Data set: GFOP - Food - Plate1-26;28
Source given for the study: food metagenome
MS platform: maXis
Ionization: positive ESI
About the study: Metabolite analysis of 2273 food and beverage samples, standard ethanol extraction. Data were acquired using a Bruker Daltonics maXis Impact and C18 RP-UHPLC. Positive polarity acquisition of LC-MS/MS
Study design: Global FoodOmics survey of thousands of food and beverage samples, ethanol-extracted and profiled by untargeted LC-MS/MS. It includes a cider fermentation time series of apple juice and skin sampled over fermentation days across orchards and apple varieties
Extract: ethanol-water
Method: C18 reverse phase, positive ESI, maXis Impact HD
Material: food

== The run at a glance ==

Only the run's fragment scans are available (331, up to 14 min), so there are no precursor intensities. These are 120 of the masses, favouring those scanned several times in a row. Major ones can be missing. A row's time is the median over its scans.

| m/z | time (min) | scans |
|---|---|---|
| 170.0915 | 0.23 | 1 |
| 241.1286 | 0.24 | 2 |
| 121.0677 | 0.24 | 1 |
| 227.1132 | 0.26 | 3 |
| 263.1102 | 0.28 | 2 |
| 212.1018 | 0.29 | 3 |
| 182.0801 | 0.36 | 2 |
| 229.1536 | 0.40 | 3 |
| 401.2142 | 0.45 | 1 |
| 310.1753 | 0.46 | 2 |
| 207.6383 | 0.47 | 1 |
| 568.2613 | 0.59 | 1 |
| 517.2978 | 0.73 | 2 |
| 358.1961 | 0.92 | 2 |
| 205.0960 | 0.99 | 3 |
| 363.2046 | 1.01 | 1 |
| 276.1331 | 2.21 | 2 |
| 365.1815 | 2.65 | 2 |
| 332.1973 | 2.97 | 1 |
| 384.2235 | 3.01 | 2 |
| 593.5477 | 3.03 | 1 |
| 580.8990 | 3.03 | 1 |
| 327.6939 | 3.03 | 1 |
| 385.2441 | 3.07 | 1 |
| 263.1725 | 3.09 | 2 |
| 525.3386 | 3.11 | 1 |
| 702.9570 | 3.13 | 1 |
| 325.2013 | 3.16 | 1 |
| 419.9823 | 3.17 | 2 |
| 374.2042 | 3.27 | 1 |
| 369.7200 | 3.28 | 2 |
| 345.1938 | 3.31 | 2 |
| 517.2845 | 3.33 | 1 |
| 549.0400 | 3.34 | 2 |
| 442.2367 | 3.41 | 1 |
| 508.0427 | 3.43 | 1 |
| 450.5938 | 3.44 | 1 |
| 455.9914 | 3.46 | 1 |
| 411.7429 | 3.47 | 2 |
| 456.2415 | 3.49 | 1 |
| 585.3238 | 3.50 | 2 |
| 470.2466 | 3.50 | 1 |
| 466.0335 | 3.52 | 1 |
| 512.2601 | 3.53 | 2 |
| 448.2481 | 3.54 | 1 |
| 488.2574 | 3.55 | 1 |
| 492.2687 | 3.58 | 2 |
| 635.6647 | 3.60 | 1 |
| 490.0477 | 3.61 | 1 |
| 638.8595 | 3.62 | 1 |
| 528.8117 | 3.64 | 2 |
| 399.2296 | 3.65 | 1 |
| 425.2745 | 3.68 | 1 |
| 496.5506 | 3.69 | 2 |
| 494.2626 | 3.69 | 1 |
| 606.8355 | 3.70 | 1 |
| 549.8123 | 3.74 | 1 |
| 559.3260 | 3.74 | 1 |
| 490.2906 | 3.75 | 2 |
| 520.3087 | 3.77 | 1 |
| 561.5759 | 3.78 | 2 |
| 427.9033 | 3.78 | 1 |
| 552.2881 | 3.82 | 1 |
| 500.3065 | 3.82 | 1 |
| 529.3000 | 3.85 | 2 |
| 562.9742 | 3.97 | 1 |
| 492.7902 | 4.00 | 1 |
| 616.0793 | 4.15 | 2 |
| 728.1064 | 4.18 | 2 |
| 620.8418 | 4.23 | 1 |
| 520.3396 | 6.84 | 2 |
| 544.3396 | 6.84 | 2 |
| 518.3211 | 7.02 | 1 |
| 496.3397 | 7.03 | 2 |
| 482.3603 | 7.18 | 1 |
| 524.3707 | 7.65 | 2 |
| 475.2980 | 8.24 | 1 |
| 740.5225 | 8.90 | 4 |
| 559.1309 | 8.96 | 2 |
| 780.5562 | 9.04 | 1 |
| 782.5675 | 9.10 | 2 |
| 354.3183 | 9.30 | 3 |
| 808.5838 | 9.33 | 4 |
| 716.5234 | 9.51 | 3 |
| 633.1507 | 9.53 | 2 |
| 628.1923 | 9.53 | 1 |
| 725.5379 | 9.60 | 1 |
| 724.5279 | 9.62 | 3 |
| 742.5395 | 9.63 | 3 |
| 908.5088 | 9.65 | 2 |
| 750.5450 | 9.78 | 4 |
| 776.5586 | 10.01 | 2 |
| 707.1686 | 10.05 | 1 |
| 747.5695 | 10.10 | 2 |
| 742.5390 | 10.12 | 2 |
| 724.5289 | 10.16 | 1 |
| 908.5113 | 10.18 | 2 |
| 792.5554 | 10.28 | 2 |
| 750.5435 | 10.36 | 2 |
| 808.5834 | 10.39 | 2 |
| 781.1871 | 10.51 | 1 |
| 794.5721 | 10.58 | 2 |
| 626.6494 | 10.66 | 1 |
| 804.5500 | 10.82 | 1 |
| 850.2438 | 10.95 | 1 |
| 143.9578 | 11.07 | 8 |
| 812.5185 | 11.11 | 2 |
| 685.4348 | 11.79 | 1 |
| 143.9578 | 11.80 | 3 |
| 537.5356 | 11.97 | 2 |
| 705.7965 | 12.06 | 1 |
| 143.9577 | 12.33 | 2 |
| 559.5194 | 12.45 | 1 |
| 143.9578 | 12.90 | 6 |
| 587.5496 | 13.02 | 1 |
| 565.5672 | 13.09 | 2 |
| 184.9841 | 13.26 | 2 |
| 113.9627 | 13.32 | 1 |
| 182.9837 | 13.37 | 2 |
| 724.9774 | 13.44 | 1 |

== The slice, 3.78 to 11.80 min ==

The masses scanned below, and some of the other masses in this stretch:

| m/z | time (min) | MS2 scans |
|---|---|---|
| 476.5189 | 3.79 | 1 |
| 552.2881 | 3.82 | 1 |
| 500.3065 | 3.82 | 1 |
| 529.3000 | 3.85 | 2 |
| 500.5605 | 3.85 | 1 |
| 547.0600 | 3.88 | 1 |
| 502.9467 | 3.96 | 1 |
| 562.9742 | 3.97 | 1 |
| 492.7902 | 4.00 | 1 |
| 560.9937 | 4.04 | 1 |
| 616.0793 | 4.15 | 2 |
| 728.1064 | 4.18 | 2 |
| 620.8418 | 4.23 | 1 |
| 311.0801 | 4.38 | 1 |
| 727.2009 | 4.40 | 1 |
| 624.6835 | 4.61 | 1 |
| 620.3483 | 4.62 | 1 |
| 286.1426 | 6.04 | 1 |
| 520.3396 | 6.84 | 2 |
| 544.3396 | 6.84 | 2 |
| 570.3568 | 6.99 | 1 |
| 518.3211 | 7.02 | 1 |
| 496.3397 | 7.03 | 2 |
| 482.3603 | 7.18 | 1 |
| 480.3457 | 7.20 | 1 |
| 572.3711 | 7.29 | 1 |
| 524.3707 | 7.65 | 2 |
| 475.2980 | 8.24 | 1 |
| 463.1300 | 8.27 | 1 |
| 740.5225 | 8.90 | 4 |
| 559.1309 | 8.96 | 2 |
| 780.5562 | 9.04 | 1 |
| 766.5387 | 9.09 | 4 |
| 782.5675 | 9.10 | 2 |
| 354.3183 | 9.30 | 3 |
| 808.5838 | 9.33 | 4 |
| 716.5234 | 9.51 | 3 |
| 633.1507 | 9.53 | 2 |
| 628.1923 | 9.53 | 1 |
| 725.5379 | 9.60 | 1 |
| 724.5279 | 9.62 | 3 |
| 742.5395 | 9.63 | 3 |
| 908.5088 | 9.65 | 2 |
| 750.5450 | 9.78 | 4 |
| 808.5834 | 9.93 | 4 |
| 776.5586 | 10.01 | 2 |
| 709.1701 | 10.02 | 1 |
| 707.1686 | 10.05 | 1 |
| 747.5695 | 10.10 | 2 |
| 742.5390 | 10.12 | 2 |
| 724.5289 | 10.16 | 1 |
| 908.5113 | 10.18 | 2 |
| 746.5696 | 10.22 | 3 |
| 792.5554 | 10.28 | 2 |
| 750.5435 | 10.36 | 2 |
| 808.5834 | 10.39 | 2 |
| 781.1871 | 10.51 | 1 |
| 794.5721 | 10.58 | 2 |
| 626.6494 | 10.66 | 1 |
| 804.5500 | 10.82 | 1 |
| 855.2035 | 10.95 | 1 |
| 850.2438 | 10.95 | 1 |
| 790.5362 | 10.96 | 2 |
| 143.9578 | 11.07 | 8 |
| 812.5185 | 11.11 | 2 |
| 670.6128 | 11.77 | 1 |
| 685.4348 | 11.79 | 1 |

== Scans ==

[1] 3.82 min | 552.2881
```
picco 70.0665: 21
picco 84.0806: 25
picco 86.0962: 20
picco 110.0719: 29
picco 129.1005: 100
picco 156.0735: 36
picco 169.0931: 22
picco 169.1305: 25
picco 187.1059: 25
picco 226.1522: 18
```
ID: Small ions: 86.0962 C5H12N+, 84.0806 C5H10N+. Commonly read as 86.0962 (leucine or isoleucine immonium), 84.0806 (lysine or pipecolate immonium), though other structures fit.

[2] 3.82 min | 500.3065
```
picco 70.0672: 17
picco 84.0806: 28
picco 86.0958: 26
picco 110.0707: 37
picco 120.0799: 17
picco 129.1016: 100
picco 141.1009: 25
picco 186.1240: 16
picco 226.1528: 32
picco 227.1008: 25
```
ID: Small ions: 120.0799 C8H10N+, 86.0958 C5H12N+, 84.0806 C5H10N+. Commonly read as 120.0799 (phenylalanine immonium), 86.0958 (leucine or isoleucine immonium), 84.0806 (lysine or pipecolate immonium), though other structures fit.

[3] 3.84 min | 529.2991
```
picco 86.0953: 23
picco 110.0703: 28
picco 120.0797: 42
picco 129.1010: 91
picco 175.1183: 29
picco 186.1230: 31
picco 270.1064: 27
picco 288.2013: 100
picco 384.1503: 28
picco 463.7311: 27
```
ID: Tentative composition C26H42N4NaO6+. This ion alone may not settle the call.

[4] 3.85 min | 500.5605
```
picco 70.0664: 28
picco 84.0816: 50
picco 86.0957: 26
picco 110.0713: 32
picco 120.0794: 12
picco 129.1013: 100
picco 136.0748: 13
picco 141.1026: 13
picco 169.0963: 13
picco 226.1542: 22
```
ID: Small ions: 141.1026 C7H13N2O+, 86.0957 C5H12N+, 84.0816 C5H10N+. Commonly read as 86.0957 (leucine or isoleucine immonium), 84.0816 (lysine or pipecolate immonium), though other structures fit.

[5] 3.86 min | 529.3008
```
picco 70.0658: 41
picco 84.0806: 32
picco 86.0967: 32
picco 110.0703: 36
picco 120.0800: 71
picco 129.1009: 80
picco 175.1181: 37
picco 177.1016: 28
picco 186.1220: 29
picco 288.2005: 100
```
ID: Tentative composition C28H41N4O6+. This spectrum alone may not be enough to confirm it.

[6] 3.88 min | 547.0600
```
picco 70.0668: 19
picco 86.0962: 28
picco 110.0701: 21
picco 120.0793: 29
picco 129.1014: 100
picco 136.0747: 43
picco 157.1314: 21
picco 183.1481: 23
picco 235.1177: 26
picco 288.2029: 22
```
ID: Small ions: 86.0962 C5H12N+. Commonly read as 86.0962 (leucine or isoleucine immonium), though other structures fit.

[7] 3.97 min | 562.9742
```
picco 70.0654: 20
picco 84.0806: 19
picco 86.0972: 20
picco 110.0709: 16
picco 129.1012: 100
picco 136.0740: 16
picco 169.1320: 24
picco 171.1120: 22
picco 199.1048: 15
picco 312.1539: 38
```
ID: Small ions: 86.0972 C5H12N+, 84.0806 C5H10N+, 70.0654 C4H8N+. Commonly read as 86.0972 (leucine or isoleucine immonium), 84.0806 (lysine or pipecolate immonium), 70.0654 (proline immonium), though other structures fit.

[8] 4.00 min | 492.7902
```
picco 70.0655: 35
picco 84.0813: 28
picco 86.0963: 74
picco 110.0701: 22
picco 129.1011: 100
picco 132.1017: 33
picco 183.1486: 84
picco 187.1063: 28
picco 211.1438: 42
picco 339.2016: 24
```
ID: Small ions: 86.0963 C5H12N+, 84.0813 C5H10N+, 70.0655 C4H8N+. Commonly read as 86.0963 (leucine or isoleucine immonium), 84.0813 (lysine or pipecolate immonium), 70.0655 (proline immonium), though other structures fit.

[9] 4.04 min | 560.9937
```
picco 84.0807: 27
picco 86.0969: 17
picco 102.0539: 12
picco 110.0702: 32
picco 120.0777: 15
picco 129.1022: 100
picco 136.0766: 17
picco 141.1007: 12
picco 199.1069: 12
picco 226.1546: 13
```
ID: Small ions: 102.0539 C4H8NO2+, 86.0969 C5H12N+, 84.0807 C5H10N+. Commonly read as 86.0969 (leucine or isoleucine immonium), 84.0807 (lysine or pipecolate immonium), though other structures fit.

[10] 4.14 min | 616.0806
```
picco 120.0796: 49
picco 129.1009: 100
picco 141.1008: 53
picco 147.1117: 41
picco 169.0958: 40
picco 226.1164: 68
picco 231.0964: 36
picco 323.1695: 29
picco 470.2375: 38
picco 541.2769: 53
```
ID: Not annotated.

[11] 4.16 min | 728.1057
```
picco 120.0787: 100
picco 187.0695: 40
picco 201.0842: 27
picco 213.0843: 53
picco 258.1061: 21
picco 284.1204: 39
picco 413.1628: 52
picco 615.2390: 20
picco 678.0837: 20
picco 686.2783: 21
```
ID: No annotation.

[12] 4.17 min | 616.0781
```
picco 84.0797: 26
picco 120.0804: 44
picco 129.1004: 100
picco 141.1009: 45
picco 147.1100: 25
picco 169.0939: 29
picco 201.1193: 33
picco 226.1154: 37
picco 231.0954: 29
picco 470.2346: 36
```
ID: Small ions: 120.0804 C8H10N+, 84.0797 C5H10N+. Commonly read as 120.0804 (phenylalanine immonium), 84.0797 (lysine or pipecolate immonium), though other structures fit.

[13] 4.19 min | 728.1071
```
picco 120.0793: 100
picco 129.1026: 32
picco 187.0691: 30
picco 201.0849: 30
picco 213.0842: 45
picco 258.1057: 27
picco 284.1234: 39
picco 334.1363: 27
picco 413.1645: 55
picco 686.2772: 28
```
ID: No confident match or formula.

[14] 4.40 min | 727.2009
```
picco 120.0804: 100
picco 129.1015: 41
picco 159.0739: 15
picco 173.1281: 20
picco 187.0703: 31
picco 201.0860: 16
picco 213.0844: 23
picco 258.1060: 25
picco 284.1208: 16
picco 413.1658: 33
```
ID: Small ions: 120.0804 C8H10N+. Commonly read as 120.0804 (phenylalanine immonium), though other structures fit.

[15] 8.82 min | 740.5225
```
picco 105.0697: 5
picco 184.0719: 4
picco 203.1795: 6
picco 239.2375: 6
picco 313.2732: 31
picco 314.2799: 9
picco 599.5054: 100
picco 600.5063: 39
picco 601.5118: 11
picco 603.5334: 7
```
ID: [M+H]+ of PE 36:4, C41H74NO8P (rule-based lipid annotation).

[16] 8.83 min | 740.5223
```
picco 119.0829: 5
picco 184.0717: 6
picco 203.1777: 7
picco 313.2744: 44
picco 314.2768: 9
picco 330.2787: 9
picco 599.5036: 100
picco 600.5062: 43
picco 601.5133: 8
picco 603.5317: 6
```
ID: Composition C41H75NO8P+; not identified further. Likely class: Glycerophospholipids.

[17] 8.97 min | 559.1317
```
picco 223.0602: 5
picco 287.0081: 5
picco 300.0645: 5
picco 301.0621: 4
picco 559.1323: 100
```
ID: Reads as siloxane background ion. This scan alone may not settle the call.

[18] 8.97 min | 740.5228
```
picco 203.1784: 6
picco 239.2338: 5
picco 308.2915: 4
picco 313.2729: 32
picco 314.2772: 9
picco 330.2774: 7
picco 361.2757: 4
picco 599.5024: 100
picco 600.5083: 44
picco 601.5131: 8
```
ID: phosphatidylethanolamine; PE 36:4; C41H74NO8P; [M+H]+.

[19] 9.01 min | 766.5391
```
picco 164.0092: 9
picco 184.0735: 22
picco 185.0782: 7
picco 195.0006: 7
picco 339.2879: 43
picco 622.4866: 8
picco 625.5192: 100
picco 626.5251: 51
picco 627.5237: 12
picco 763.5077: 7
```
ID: Composition C43H77NO8P+; not identified further. Likely class: Glycerophospholipids.

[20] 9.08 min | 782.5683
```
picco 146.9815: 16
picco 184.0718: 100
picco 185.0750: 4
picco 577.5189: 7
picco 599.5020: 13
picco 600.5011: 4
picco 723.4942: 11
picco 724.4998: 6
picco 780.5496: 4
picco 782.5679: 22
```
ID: Composition C42H82NNaO8P+; not identified further. Likely class: Glycerophospholipids.

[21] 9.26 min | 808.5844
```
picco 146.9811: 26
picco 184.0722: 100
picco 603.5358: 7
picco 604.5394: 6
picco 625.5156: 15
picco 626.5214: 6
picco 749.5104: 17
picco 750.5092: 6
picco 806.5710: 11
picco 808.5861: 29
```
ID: Tentative composition C44H84NNaO8P+. Likely class: Glycerophospholipids. This ion alone may not settle the call.

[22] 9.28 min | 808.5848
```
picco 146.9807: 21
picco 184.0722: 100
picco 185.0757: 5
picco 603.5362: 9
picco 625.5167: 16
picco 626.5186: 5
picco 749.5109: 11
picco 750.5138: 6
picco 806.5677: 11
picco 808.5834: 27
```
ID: Tentative composition C44H84NNaO8P+. Likely class: Glycerophospholipids. This ion alone may not settle the call.

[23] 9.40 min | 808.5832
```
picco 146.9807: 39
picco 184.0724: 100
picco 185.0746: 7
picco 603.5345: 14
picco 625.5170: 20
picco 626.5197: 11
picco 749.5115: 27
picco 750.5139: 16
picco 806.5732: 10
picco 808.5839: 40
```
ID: Tentative composition C44H84NNaO8P+. Likely class: Glycerophospholipids. This ion alone may not settle the call.

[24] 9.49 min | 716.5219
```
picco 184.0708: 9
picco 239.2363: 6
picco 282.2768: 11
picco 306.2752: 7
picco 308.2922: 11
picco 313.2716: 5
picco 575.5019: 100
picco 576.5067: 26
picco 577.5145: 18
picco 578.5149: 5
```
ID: Composition C39H75NO8P+; not identified further. Likely class: Glycerophospholipids.

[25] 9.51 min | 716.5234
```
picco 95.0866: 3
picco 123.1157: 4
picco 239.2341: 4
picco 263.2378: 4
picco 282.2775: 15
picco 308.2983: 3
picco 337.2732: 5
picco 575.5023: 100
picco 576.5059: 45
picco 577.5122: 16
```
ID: Fragments are those of a phosphatidylethanolamine. Mass fits PE 34:2, C39H74NO8P, as [M+H]+.

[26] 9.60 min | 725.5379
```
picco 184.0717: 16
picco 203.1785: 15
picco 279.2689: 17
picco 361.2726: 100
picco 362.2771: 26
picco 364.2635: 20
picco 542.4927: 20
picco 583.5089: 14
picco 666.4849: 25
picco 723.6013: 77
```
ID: Unknown.

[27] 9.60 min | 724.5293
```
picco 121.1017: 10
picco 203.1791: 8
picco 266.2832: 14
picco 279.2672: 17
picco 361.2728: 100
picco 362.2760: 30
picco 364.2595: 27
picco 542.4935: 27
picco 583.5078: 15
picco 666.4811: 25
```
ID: Composition C41H75NO7P+; not identified further. Likely class: Glycerophospholipids.

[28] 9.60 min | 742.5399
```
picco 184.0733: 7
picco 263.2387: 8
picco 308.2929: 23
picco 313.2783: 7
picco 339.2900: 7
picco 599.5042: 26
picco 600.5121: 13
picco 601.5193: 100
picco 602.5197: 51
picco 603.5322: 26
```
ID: Composition C41H77NO8P+; not identified further. Likely class: Glycerophospholipids.

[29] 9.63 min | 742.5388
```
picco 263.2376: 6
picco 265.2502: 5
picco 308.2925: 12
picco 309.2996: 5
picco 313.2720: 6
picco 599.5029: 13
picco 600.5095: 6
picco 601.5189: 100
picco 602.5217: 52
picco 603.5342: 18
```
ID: PE 36:3, C41H76NO8P, [M+H]+; phosphatidylethanolamine by its class-specific fragments. Sum composition; the individual chains are not resolved.

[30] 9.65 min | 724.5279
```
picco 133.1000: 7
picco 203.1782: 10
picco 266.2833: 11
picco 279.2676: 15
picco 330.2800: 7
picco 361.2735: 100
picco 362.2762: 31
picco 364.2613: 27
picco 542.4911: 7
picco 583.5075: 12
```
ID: A weak lead: PE O-36:5, C41H74NO7P, [M+H]+.

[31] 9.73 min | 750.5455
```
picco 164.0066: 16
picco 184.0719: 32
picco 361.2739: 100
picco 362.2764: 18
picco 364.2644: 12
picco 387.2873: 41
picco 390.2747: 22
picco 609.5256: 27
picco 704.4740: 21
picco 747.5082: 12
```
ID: Composition C43H77NO7P+; not identified further. Likely class: Glycerophospholipids.

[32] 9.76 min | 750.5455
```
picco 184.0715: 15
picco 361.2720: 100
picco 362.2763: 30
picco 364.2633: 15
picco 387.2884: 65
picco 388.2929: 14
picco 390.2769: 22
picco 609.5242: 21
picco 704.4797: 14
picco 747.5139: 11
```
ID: Composition C43H77NO7P+; not identified further. Likely class: Glycerophospholipids.

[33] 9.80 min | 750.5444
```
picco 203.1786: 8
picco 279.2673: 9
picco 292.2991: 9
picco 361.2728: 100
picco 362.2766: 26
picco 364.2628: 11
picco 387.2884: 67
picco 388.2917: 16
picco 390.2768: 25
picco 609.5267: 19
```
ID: Composition C43H77NO7P+; not identified further. Likely class: Glycerophospholipids.

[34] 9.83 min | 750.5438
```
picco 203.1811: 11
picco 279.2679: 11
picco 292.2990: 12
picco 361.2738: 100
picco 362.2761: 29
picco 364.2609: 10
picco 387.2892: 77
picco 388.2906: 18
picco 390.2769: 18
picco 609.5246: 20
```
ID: Likely formula C43H76NO7P ([M+H]+, ion C43H77NO7P+). Likely class: Glycerophospholipids.

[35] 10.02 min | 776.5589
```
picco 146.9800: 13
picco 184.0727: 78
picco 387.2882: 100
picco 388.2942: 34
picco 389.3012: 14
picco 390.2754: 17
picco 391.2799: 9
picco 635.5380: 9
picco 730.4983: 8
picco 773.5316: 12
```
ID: Composition C45H79NO7P+; not identified further. Likely class: Glycerophospholipids.

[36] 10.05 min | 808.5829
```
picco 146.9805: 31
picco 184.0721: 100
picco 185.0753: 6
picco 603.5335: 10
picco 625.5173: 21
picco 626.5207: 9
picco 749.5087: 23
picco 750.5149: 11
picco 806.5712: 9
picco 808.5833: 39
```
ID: A weak lead: PC 38:6, C46H80NO8P, [M+H]+. What was isolated is the M+2 isotope of that ion.

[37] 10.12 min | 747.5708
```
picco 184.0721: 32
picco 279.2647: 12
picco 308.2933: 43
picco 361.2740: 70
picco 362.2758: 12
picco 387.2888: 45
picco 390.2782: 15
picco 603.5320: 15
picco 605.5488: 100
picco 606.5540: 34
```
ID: No annotation.

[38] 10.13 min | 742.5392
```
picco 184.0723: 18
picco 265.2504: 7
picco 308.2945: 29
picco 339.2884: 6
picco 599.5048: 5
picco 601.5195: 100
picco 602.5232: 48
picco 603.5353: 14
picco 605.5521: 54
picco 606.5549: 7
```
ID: Composition C41H77NO8P+; not identified further. Likely class: Glycerophospholipids.

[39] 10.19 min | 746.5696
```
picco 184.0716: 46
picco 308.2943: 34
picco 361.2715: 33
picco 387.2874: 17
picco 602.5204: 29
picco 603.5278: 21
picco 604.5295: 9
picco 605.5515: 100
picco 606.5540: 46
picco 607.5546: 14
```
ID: Composition C41H81NO8P+; not identified further. Likely class: Glycerophospholipids.

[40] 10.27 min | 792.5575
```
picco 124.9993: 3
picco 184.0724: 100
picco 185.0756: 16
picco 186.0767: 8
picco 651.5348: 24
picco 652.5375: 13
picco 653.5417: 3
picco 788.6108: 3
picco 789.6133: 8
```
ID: Composition C45H79NO8P+; not identified further. Likely class: Glycerophospholipids.

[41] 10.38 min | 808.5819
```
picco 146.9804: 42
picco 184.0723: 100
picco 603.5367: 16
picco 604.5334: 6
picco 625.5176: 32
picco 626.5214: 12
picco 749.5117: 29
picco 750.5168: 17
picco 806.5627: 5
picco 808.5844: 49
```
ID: Composition C44H84NNaO8P+; not identified further. Likely class: Glycerophospholipids. This ion alone may not settle the call.

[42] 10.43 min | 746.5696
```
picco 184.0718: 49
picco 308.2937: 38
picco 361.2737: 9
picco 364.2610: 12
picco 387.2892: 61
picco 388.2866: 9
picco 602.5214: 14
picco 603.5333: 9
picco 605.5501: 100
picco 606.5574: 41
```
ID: Composition C41H81NO8P+; not identified further. Likely class: Glycerophospholipids.

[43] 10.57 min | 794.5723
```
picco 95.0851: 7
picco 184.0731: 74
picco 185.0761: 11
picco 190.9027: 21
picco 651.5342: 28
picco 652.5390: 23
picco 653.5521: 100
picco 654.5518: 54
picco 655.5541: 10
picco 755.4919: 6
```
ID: Composition C45H81NO8P+; not identified further. Likely class: Glycerophospholipids.

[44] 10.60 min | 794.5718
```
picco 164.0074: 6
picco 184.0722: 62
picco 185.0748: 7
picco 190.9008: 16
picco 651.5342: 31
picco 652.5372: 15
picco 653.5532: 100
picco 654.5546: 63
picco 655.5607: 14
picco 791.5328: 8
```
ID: Tentative composition C45H81NO8P+. Likely class: Glycerophospholipids. This scan alone may not settle the call.

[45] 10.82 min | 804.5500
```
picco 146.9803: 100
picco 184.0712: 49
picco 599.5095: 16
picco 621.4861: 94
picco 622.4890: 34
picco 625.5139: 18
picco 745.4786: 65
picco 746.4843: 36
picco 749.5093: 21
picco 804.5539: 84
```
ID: A weak lead: PC 36:4, C44H80NO8P, [M+Na]+.

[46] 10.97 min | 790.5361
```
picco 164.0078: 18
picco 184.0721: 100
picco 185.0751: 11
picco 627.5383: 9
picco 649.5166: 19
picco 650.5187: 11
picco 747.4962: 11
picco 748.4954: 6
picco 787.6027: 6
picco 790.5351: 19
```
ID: Tentative composition C45H77NO8P+. Likely class: Glycerophospholipids.

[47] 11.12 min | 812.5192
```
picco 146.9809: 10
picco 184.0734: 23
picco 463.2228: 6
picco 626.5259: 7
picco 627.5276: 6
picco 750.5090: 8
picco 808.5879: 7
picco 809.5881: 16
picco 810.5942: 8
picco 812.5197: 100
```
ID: Tentative composition C45H76NNaO8P+. Likely class: Glycerophospholipids. This scan alone may not settle the call.

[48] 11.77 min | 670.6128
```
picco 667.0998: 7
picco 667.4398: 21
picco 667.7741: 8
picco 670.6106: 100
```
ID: Composition C42H81NNaO3+; not identified further. This ion alone may not settle the call.

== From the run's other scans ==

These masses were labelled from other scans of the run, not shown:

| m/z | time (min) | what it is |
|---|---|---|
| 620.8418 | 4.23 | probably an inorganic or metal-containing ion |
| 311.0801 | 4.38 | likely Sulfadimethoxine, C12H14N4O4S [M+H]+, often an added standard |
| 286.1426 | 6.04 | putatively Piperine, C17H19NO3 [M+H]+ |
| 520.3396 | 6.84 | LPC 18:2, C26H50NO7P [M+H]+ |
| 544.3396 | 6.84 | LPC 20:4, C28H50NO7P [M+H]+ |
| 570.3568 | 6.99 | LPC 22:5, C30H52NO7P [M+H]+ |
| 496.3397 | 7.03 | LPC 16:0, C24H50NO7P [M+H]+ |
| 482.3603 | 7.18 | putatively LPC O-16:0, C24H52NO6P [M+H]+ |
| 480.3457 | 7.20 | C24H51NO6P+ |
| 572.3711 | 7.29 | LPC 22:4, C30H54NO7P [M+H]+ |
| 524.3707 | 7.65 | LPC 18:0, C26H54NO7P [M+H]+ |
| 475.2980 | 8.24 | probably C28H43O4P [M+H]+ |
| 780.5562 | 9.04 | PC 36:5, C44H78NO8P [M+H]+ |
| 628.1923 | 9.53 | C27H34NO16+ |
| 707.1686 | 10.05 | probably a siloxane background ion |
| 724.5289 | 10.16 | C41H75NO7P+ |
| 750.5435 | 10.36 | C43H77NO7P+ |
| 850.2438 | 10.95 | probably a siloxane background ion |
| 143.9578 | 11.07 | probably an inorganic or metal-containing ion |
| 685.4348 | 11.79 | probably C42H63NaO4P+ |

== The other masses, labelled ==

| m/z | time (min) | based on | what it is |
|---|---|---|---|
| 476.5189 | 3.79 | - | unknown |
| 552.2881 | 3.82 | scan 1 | unknown |
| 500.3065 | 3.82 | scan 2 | unknown |
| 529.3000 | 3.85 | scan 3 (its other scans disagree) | tentatively C26H42N4NaO6+ |
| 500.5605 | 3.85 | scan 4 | unknown |
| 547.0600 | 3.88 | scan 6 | unknown |
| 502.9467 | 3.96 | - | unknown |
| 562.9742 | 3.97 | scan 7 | unknown |
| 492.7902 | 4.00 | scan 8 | unknown |
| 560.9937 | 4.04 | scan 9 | unknown |
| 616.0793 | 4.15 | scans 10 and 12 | unknown |
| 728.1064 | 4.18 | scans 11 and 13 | unknown |
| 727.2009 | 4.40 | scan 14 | unknown |
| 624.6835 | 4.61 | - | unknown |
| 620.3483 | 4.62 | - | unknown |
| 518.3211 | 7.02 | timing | probably [M+Na]+ of the molecule that gives 496.3397 (LPC 16:0) |
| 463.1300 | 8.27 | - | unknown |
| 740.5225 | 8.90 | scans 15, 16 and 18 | PE 36:4, C41H74NO8P [M+H]+ |
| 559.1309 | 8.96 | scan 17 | probably a siloxane background ion |
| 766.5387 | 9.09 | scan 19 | C43H77NO8P+ |
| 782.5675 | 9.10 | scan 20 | C42H82NNaO8P+ |
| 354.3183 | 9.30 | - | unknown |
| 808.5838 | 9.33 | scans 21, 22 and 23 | tentatively C44H84NNaO8P+ |
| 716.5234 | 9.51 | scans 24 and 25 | PE 34:2, C39H74NO8P [M+H]+ |
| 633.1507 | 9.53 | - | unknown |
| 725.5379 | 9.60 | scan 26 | unknown |
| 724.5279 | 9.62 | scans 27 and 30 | tentatively PE O-36:5, C41H74NO7P [M+H]+ |
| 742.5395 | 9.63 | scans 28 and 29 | PE 36:3, C41H76NO8P [M+H]+ |
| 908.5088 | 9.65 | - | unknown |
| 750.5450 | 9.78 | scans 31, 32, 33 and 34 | probably C43H76NO7P [M+H]+ |
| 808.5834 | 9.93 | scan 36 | perhaps an isotope peak of C46H81NO8P+ |
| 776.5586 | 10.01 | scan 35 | C45H79NO7P+ |
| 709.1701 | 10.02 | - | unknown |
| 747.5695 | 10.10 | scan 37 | unknown |
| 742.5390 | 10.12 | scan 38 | C41H77NO8P+ |
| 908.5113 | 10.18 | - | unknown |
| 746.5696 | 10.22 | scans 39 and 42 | C41H81NO8P+ |
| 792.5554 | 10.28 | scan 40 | C45H79NO8P+ |
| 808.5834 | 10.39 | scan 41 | probably C44H84NNaO8P+ |
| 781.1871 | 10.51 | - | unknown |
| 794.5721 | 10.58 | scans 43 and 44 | C45H81NO8P+ |
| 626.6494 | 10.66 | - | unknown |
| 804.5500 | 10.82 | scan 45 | tentatively PC 36:4, C44H80NO8P [M+Na]+ |
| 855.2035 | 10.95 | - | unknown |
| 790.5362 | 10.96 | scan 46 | tentatively C45H77NO8P+ |
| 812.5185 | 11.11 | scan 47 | tentatively C45H76NNaO8P+ |
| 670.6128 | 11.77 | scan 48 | probably C42H81NNaO3+ |

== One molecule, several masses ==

- At 7.03 min, 2 masses probably come from one molecule, LPC 16:0 (C24H50NO7P): 496.3397 [M+H]+ and 518.3211 [M+Na]+.